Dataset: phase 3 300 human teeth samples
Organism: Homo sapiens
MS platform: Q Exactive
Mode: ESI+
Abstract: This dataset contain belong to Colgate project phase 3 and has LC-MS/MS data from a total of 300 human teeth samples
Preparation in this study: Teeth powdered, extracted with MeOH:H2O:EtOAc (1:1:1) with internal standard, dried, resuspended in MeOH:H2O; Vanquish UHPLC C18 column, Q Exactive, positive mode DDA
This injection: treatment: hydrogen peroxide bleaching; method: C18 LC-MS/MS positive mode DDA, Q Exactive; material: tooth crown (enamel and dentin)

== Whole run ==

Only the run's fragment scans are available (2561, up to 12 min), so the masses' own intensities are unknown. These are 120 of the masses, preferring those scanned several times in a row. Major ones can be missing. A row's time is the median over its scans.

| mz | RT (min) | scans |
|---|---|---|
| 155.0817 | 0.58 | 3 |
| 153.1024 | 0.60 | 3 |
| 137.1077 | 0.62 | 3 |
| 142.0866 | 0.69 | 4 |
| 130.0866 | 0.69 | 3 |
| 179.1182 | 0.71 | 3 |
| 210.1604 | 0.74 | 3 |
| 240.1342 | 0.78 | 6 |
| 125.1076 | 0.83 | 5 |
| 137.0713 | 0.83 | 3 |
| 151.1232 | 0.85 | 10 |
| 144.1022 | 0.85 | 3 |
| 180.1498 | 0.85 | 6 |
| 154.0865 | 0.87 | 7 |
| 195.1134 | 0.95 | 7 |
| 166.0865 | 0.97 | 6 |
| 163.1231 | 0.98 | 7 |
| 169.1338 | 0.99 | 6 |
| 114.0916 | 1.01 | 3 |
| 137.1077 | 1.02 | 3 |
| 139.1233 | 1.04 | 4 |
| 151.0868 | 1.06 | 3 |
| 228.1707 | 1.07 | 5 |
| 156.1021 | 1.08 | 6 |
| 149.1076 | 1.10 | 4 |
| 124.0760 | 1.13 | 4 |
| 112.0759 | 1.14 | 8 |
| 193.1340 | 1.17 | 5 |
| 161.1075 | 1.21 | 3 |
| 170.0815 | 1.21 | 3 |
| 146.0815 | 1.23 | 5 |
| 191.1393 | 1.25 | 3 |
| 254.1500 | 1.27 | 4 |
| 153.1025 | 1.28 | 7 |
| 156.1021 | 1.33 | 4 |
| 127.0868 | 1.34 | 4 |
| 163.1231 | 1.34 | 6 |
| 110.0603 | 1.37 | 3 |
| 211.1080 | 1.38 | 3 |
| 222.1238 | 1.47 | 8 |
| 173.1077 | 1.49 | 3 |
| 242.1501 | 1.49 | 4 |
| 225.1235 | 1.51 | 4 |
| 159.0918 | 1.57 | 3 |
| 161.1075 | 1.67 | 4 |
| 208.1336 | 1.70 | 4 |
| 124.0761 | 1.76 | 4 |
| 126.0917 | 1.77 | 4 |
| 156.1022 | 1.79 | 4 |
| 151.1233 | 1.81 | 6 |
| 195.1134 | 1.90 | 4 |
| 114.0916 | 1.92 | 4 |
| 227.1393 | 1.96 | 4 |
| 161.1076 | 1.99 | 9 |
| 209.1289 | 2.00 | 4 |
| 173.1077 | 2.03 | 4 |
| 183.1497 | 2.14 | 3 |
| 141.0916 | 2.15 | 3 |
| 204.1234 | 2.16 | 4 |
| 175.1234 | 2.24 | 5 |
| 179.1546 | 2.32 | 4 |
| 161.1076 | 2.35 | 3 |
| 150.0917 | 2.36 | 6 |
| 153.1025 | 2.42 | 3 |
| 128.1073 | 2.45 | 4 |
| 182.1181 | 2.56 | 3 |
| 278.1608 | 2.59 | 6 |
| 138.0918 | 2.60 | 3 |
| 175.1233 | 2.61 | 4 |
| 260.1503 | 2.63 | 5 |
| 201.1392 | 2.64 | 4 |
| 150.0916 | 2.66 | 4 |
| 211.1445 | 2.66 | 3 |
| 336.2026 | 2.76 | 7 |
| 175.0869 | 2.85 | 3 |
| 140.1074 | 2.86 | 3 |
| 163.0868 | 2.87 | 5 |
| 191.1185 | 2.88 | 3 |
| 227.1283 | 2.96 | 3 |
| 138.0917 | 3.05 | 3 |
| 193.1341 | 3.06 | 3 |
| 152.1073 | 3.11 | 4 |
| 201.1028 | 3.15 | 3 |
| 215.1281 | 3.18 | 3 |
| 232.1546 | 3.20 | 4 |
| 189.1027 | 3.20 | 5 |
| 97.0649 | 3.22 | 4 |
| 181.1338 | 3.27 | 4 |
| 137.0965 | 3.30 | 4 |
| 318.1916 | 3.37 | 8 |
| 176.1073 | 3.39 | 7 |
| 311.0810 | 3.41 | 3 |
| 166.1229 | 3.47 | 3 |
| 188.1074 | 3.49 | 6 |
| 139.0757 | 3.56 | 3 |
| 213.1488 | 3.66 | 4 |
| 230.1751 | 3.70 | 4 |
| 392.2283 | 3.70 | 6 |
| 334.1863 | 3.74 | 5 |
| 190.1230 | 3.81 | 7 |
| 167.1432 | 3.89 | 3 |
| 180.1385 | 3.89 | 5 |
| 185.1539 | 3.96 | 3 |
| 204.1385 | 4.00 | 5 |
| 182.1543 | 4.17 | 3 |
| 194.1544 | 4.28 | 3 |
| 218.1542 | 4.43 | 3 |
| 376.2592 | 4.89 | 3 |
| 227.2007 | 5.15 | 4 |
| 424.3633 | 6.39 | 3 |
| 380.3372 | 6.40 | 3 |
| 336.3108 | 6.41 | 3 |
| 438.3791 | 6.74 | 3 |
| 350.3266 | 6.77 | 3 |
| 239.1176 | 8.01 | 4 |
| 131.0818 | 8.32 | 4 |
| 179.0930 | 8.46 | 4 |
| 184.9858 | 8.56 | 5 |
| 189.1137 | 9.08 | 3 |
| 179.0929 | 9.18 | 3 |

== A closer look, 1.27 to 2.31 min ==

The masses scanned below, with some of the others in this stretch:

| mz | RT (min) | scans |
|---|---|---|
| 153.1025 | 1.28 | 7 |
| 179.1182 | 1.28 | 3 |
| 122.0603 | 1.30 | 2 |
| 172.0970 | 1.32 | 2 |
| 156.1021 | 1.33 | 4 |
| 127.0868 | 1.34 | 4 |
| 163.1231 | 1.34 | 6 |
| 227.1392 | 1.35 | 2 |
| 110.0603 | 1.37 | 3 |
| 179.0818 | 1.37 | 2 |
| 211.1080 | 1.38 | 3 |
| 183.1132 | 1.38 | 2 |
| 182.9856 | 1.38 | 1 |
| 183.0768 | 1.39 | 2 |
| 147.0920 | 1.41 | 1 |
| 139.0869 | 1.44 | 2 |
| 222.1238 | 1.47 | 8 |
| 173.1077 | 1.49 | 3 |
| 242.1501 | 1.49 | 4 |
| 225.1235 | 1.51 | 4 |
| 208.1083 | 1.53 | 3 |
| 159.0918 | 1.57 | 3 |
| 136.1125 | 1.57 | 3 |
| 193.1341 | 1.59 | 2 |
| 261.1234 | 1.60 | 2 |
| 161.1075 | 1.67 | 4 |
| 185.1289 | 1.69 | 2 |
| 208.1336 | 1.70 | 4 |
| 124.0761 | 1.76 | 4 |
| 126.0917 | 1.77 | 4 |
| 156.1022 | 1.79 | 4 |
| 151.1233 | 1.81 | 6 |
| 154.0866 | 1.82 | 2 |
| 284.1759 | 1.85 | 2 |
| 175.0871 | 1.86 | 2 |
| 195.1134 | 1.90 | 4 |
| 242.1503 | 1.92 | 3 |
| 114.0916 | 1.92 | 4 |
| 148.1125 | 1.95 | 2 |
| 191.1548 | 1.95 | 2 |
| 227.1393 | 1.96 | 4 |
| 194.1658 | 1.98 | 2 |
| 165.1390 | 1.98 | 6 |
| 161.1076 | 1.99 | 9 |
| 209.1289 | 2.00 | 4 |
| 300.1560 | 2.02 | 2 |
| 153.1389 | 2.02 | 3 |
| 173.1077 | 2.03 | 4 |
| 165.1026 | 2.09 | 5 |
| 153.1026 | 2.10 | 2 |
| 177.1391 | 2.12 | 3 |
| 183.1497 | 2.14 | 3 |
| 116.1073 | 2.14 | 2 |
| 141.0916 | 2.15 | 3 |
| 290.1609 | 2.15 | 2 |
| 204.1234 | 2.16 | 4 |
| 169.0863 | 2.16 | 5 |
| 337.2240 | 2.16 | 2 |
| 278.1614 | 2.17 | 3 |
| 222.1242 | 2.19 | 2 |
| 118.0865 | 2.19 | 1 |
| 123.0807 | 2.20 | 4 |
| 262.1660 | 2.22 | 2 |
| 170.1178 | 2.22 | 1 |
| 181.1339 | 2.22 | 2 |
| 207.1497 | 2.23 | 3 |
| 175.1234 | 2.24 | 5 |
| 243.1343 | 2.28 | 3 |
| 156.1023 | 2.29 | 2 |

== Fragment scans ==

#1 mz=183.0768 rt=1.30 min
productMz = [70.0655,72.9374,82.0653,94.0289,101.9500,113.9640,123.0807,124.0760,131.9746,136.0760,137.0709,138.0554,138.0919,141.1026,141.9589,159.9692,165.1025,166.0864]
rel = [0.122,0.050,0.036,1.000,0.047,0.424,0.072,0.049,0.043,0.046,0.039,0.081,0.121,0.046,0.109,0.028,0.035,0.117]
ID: Assigned product ions: 138.0554 C7H8NO2+, 124.0760 C7H10NO+, 94.0289 C5H4NO+, 70.0655 C4H8N+. Likely formula C8H10N2O3 ([M+H]+, ion C8H11N2O3+).
Ranked candidates for C8H10N2O3 [M+H]+:
  2-(1H-pyrrole-2-carbonylamino)propanoic acid, CC(NC(=O)c1ccc[nH]1)C(=O)O 14%
  not listed 86%

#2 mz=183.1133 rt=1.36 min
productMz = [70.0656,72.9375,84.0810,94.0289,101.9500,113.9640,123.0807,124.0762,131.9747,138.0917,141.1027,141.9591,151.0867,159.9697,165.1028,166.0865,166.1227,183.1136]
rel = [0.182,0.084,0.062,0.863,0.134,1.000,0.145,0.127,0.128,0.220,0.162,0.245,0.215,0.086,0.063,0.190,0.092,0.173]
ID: Mass differences fit NH3 to 166.0865, CH4O to 151.0867, C2H2O to 141.1027, CH3NO to 138.0917. Likely formula C9H14N2O2 ([M+H]+, ion C9H15N2O2+). This scan alone may not settle the call.

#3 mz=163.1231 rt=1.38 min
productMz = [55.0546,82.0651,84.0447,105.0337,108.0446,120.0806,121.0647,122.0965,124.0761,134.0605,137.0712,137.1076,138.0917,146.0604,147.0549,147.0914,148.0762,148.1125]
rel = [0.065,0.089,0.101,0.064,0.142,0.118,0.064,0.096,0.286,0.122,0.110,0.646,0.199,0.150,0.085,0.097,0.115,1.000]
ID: Peaks explained: 147.0914 C9H11N2+, 137.1076 C8H13N2+, 122.0965 C8H12N+, 120.0806 C8H10N+. Composition C10H15N2+; not identified further.

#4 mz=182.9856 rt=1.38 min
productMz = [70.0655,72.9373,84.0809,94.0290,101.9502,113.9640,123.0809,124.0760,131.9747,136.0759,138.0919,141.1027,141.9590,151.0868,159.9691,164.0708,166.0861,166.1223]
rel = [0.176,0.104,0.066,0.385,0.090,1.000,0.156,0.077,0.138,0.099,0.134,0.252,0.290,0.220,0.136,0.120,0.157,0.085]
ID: Reads as iron adduct ion (FeC5H7N2O2+).

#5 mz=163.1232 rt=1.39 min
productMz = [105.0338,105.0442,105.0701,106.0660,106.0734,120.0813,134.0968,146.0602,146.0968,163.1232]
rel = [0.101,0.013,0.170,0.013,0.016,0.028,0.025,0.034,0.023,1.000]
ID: Mass differences fit NH3 to 146.0968. Fragments: 146.0968 C10H12N+, 134.0968 C9H12N+, 120.0813 C8H10N+, 106.0660 C7H8N+, 105.0701 C8H9+, 105.0442 C6H5N2+. Tentative composition C10H15N2+.

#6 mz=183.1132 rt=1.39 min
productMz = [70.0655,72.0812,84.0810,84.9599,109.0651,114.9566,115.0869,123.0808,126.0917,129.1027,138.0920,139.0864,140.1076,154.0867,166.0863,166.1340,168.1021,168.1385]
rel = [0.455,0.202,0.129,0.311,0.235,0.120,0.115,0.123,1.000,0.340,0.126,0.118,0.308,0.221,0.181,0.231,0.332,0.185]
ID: Tentative composition C9H15N2O2+.

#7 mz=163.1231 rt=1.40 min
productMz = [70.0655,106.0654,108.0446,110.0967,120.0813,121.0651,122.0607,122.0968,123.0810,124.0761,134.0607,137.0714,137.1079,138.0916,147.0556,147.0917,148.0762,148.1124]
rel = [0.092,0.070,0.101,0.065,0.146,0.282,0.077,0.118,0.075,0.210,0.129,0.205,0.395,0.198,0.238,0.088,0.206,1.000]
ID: Fragment formulas: 137.1079 C8H13N2+, 120.0813 C8H10N+. Composition C10H15N2+; not identified further.

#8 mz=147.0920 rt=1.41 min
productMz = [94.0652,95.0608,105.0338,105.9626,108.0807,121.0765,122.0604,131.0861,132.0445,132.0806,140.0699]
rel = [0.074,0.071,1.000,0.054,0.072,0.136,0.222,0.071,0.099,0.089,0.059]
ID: Tentative composition C9H11N2+. Another ion of the same compound would help confirm this. Much of the strong signal is not assigned to this ion.

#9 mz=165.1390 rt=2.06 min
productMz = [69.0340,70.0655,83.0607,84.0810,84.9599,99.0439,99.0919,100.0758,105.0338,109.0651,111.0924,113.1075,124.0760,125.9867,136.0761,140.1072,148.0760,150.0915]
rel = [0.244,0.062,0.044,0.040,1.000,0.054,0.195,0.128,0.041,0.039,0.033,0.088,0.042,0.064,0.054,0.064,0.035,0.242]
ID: Tentative composition C10H17N2+. This scan alone may not settle the call. Much of the strong signal is not assigned to this ion.

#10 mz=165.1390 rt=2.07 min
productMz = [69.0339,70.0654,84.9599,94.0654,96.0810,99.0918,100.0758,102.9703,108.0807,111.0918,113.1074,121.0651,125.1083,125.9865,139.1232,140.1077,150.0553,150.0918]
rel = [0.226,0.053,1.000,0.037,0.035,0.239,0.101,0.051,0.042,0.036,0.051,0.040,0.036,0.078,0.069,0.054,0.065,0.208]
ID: Tentative composition C10H17N2+. This scan alone may not settle the call. Much of the strong signal is not assigned to this ion.

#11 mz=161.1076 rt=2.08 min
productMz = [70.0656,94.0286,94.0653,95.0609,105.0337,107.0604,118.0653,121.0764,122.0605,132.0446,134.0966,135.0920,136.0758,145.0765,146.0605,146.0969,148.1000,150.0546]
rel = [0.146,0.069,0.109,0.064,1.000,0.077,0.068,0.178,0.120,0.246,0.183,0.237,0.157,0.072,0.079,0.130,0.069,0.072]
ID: Mass differences fit HCN to 134.0966. Tentative composition C10H13N2+. This scan alone may not settle the call. Much of the strong signal is not assigned to this ion.

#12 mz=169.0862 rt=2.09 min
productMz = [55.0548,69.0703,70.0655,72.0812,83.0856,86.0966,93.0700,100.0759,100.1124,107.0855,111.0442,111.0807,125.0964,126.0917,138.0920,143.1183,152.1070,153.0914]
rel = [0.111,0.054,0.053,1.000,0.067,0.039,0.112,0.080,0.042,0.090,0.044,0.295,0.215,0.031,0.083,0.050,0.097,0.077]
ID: Mass differences fit CO2 to 125.0964. Assigned ions: 125.0964 C8H13O+, 111.0807 C7H11O+, 107.0855 C8H11+, 93.0700 C7H9+, 83.0856 C6H11+, 55.0548 C4H7+. Composition C9H13O3+; not identified further. Much of the strong signal is not assigned to this ion.

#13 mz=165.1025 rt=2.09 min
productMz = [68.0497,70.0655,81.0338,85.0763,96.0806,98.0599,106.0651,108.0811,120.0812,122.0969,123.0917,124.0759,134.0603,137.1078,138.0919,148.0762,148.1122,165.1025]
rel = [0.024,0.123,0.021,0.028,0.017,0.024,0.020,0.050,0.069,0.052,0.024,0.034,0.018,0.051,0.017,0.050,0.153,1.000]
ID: Mass differences fit NH3 to 148.0762, CO to 137.1078, HNCO to 122.0969, CH3NO to 120.0812. Peaks explained: 120.0812 C8H10N+, 70.0655 C4H8N+. Composition C9H13N2O+; not identified further.

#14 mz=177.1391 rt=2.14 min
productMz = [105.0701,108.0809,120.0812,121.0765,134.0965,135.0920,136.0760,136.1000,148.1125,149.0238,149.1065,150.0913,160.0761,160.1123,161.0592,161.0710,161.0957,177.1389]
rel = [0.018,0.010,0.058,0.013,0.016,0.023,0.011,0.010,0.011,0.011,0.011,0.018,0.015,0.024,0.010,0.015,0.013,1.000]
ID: Mass differences fit NH3 to 160.1123, C3H6 to 135.0920, C4H8 to 121.0765. Fragments: 160.1123 C11H14N+, 135.0920 C8H11N2+, 120.0812 C8H10N+, 105.0701 C8H9+. Likely formula C11H16N2 ([M+H]+, ion C11H17N2+).

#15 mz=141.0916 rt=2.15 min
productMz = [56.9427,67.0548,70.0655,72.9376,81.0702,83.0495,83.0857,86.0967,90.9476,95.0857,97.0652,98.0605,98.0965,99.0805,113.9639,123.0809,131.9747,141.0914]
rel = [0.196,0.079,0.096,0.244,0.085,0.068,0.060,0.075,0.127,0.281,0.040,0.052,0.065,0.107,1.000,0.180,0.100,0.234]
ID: Mass differences fit H2O to 123.0809, C2H2O to 99.0805, CH2O2 to 95.0857. Assigned product ions: 123.0809 C8H11O+, 99.0805 C6H11O+, 95.0857 C7H11+. Likely formula C8H12O2 ([M+H]+, ion C8H13O2+). Much of the strong signal is not assigned to this ion.

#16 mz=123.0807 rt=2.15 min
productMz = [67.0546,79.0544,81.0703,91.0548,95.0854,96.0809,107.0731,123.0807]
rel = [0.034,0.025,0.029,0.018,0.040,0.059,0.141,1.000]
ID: Mass differences fit CO to 95.0854, CH4O to 91.0548, C2H2O to 81.0703. Likely formula C8H10O ([M+H]+, ion C8H11O+).

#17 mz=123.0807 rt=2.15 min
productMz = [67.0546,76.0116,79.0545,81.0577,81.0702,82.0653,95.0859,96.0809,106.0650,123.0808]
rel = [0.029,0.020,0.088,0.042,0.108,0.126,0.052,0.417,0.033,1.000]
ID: Mass differences fit CO to 95.0859, C2H2O to 81.0702. Assigned product ions: 95.0859 C7H11+, 81.0702 C6H9+, 79.0545 C6H7+, 67.0546 C5H7+. Likely formula C8H10O ([M+H]+, ion C8H11O+).

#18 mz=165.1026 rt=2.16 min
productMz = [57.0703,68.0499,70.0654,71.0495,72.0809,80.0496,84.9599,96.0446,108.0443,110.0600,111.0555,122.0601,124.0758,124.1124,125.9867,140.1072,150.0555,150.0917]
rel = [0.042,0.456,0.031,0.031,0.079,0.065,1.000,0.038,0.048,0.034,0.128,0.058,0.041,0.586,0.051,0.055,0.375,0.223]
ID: Tentative composition C9H13N2O+. This scan alone may not settle the call. Much of the strong signal is not assigned to this ion.

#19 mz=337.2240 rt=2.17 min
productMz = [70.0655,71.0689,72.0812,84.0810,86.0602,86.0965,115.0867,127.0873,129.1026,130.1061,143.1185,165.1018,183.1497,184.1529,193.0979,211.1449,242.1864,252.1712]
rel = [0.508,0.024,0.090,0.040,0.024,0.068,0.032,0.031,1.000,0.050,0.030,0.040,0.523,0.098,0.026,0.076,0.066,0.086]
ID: Tentative composition C17H29N4O3+. Another ion of the same compound would help confirm this.

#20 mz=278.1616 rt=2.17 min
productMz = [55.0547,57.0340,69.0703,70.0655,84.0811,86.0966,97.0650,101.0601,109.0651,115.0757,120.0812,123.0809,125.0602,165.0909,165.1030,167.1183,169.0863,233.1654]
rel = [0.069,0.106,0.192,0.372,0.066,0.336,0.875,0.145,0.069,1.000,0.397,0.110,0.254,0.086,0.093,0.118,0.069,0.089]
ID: Tentative composition C12H24NO6+. This scan alone may not settle the call.

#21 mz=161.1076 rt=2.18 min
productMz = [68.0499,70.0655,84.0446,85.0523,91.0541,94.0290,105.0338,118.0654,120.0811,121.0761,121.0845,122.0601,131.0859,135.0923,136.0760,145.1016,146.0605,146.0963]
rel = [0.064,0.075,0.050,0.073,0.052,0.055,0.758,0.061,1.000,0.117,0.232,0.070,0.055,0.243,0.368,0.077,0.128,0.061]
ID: Fragment formulas: 135.0923 C8H11N2+, 121.0761 C7H9N2+, 120.0811 C8H10N+, 118.0654 C8H8N+, 70.0655 C4H8N+, 68.0499 C4H6N+. Tentative composition C10H13N2+. Much of the strong signal is not assigned to this ion.

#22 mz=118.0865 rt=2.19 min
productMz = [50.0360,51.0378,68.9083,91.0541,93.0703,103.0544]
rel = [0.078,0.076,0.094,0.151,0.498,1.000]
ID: Composition C5H12NO2+; not identified further. This scan alone may not settle the call. Much of the strong signal is not assigned to this ion.

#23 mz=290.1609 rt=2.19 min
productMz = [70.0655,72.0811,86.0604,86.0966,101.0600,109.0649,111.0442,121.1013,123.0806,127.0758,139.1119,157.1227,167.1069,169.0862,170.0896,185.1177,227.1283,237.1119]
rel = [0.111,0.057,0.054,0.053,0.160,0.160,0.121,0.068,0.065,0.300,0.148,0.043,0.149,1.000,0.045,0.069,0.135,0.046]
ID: Assigned product ions: 169.0862 C9H13O3+, 127.0758 C7H11O2+, 109.0649 C7H9O+, 101.0600 C5H9O2+. Likely formula C13H20O6 ([M+NH4]+, ion C13H24NO6+).
Ranked candidates for C13H20O6 [M+NH4]+:
  6,8-dioxotridecanedioic acid, O=C(O)CCCCC(=O)CC(=O)CCCCC(=O)O 5%
  CCC1CC(=O)OC(C)CC(=O)OC(C)CC(=O)O1 3%
  CC(C)(CC(=O)CC(=O)CC(C)(C)C(=O)O)C(=O)O (in silico) 3%
  not listed 89%

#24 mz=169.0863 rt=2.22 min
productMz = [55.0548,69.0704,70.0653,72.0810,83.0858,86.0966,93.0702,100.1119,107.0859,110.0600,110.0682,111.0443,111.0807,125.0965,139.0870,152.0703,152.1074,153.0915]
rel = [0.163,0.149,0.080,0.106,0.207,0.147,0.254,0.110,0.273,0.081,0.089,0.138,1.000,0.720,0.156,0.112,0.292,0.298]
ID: Mass differences fit CO2 to 125.0965, C3H2O3 to 83.0858. Fragments with one fitting formula: 125.0965 C8H13O+, 111.0807 C7H11O+, 107.0859 C8H11+, 93.0702 C7H9+, 83.0858 C6H11+.

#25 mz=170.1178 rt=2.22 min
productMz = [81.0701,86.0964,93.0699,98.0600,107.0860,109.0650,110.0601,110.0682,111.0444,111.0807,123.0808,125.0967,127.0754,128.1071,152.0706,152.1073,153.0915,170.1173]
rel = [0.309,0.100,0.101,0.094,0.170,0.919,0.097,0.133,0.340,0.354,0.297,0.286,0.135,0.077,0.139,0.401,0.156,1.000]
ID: Fragment formulas: 152.1073 C9H14NO+, 123.0808 C8H11O+, 111.0807 C7H11O+, 111.0444 C6H7O2+, 109.0650 C7H9O+, 81.0701 C6H9+. Composition C9H16NO2+; not identified further.

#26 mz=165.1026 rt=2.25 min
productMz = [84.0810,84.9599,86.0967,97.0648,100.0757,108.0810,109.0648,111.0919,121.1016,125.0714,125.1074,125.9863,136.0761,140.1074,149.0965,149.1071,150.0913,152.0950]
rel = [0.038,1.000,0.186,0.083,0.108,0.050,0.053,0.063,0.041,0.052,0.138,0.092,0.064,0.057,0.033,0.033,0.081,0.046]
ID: Tentative composition C9H13N2O+. This scan alone may not settle the call. Much of the strong signal is not assigned to this ion.

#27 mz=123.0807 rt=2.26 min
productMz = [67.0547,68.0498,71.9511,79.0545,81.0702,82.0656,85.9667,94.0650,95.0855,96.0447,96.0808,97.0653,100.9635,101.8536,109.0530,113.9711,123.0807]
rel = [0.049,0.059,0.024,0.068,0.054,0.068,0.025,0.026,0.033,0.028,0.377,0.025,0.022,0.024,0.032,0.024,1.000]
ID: Mass differences fit C2H2O to 81.0702. Assigned ions: 81.0702 C6H9+, 79.0545 C6H7+, 67.0547 C5H7+. Likely formula C8H10O ([M+H]+, ion C8H11O+).

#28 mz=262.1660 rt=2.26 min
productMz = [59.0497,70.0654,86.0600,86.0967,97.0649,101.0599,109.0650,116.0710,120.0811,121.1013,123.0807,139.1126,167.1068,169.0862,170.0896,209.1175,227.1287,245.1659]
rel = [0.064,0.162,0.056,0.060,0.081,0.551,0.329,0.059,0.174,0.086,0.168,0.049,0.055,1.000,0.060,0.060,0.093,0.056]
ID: Assigned ions: 169.0862 C9H13O3+, 109.0650 C7H9O+, 101.0599 C5H9O2+. Likely formula C12H20O5 ([M+NH4]+, ion C12H24NO5+).

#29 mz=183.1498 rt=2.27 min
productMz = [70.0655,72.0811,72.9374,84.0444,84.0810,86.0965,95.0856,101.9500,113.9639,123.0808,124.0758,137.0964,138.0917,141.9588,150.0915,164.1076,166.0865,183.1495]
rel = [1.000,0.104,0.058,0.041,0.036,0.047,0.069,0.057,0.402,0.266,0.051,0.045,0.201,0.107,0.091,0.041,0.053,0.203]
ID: Mass differences fit C2H7N to 138.0917. Assigned ions: 138.0917 C8H12NO+, 124.0758 C7H10NO+, 123.0808 C8H11O+, 95.0856 C7H11+, 72.0811 C4H10N+, 70.0655 C4H8N+. Tentative composition C10H19N2O+.
Ranked candidates for C10H18N2O [M+H]+:
  piperidin-1-yl(pyrrolidin-2-yl)methanone, O=C(C1CCCN1)N1CCCCC1 6%
  N-cyclopentylpyrrolidine-2-carboxamide, O=C(NC1CCCC1)C1CCCN1 5%
  not listed 89%

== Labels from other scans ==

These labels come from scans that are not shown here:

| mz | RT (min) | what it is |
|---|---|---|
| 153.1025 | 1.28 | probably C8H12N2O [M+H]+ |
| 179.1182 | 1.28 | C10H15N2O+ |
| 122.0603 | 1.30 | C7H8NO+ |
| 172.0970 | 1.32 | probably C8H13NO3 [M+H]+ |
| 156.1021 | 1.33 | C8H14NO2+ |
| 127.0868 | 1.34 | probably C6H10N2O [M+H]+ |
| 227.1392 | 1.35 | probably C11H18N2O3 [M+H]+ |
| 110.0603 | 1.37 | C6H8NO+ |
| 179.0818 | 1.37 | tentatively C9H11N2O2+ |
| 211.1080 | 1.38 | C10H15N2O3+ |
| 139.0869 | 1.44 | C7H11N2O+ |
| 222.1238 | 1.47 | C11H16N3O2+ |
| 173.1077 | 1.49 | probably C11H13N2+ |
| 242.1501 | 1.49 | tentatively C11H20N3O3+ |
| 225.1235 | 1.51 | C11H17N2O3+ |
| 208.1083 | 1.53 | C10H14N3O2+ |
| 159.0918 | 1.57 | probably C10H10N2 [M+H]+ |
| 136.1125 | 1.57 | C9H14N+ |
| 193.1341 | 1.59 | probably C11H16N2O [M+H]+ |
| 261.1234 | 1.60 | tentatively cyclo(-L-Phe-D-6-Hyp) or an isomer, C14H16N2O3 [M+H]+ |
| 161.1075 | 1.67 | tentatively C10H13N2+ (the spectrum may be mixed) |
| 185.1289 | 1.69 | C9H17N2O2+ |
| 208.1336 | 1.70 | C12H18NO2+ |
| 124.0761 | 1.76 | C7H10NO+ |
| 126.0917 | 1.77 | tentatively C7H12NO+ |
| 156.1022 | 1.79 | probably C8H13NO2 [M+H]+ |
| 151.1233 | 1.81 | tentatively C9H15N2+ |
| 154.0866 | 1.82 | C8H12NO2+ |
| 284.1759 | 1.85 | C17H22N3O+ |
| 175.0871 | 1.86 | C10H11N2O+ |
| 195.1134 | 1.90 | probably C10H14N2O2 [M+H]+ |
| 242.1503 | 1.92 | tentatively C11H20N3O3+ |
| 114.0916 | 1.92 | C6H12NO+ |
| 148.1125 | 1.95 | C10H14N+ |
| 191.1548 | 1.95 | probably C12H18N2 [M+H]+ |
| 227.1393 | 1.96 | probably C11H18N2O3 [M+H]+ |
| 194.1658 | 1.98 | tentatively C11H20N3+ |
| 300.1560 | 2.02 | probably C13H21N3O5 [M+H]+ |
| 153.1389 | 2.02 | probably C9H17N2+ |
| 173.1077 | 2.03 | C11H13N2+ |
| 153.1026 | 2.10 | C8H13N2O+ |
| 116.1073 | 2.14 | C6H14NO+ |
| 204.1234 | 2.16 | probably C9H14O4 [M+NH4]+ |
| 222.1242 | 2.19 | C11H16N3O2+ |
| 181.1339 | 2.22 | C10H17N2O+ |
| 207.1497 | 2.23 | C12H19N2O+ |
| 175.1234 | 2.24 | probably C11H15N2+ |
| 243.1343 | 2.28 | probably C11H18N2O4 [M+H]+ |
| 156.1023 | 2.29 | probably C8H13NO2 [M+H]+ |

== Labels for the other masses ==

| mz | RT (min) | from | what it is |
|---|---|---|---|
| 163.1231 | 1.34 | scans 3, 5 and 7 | probably C10H15N2+ |
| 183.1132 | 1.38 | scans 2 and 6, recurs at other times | probably C9H14N2O2 [M+H]+ (perhaps background, or a peak's tail) |
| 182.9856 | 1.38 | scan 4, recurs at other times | probably an iron adduct ion (perhaps background, or a peak's tail) |
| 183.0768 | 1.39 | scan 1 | probably C8H10N2O3 [M+H]+ |
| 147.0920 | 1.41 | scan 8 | tentatively C9H11N2+ (the spectrum may be mixed) |
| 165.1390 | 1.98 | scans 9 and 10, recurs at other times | tentatively C10H17N2+ (the spectrum may be mixed) (perhaps background, or a peak's tail) |
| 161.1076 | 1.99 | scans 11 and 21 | tentatively C10H13N2+ (the spectrum may be mixed) |
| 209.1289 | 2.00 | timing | probably [M+H-H2O]+ of the molecule that gives 227.1393 (C11H18N2O3) |
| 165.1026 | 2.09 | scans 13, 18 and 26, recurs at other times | C9H13N2O+ (perhaps background, or a peak's tail) |
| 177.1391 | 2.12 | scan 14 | probably C11H16N2 [M+H]+ |
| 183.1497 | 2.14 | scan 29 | tentatively C10H19N2O+ |
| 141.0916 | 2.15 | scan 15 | probably C8H12O2 [M+H]+ (the spectrum may be mixed) |
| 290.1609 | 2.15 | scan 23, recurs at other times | probably C13H20O6 [M+NH4]+ (perhaps background, or a peak's tail) |
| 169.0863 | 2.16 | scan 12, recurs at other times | probably C9H13O3+ (the spectrum may be mixed) (perhaps background, or a peak's tail) |
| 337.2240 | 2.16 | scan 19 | tentatively C17H29N4O3+ |
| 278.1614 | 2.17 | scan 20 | tentatively C12H24NO6+ |
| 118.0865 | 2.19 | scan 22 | probably C5H12NO2+ (the spectrum may be mixed) |
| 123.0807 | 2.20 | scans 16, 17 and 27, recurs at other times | probably C8H10O [M+H]+ (perhaps background, or a peak's tail) |
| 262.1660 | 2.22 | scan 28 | probably C12H20O5 [M+NH4]+ |
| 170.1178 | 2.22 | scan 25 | C9H16NO2+ |

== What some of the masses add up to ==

- At 1.96 min, 2 masses probably come from one molecule, C11H18N2O3: 227.1393 [M+H]+ and 209.1289 [M+H-H2O]+.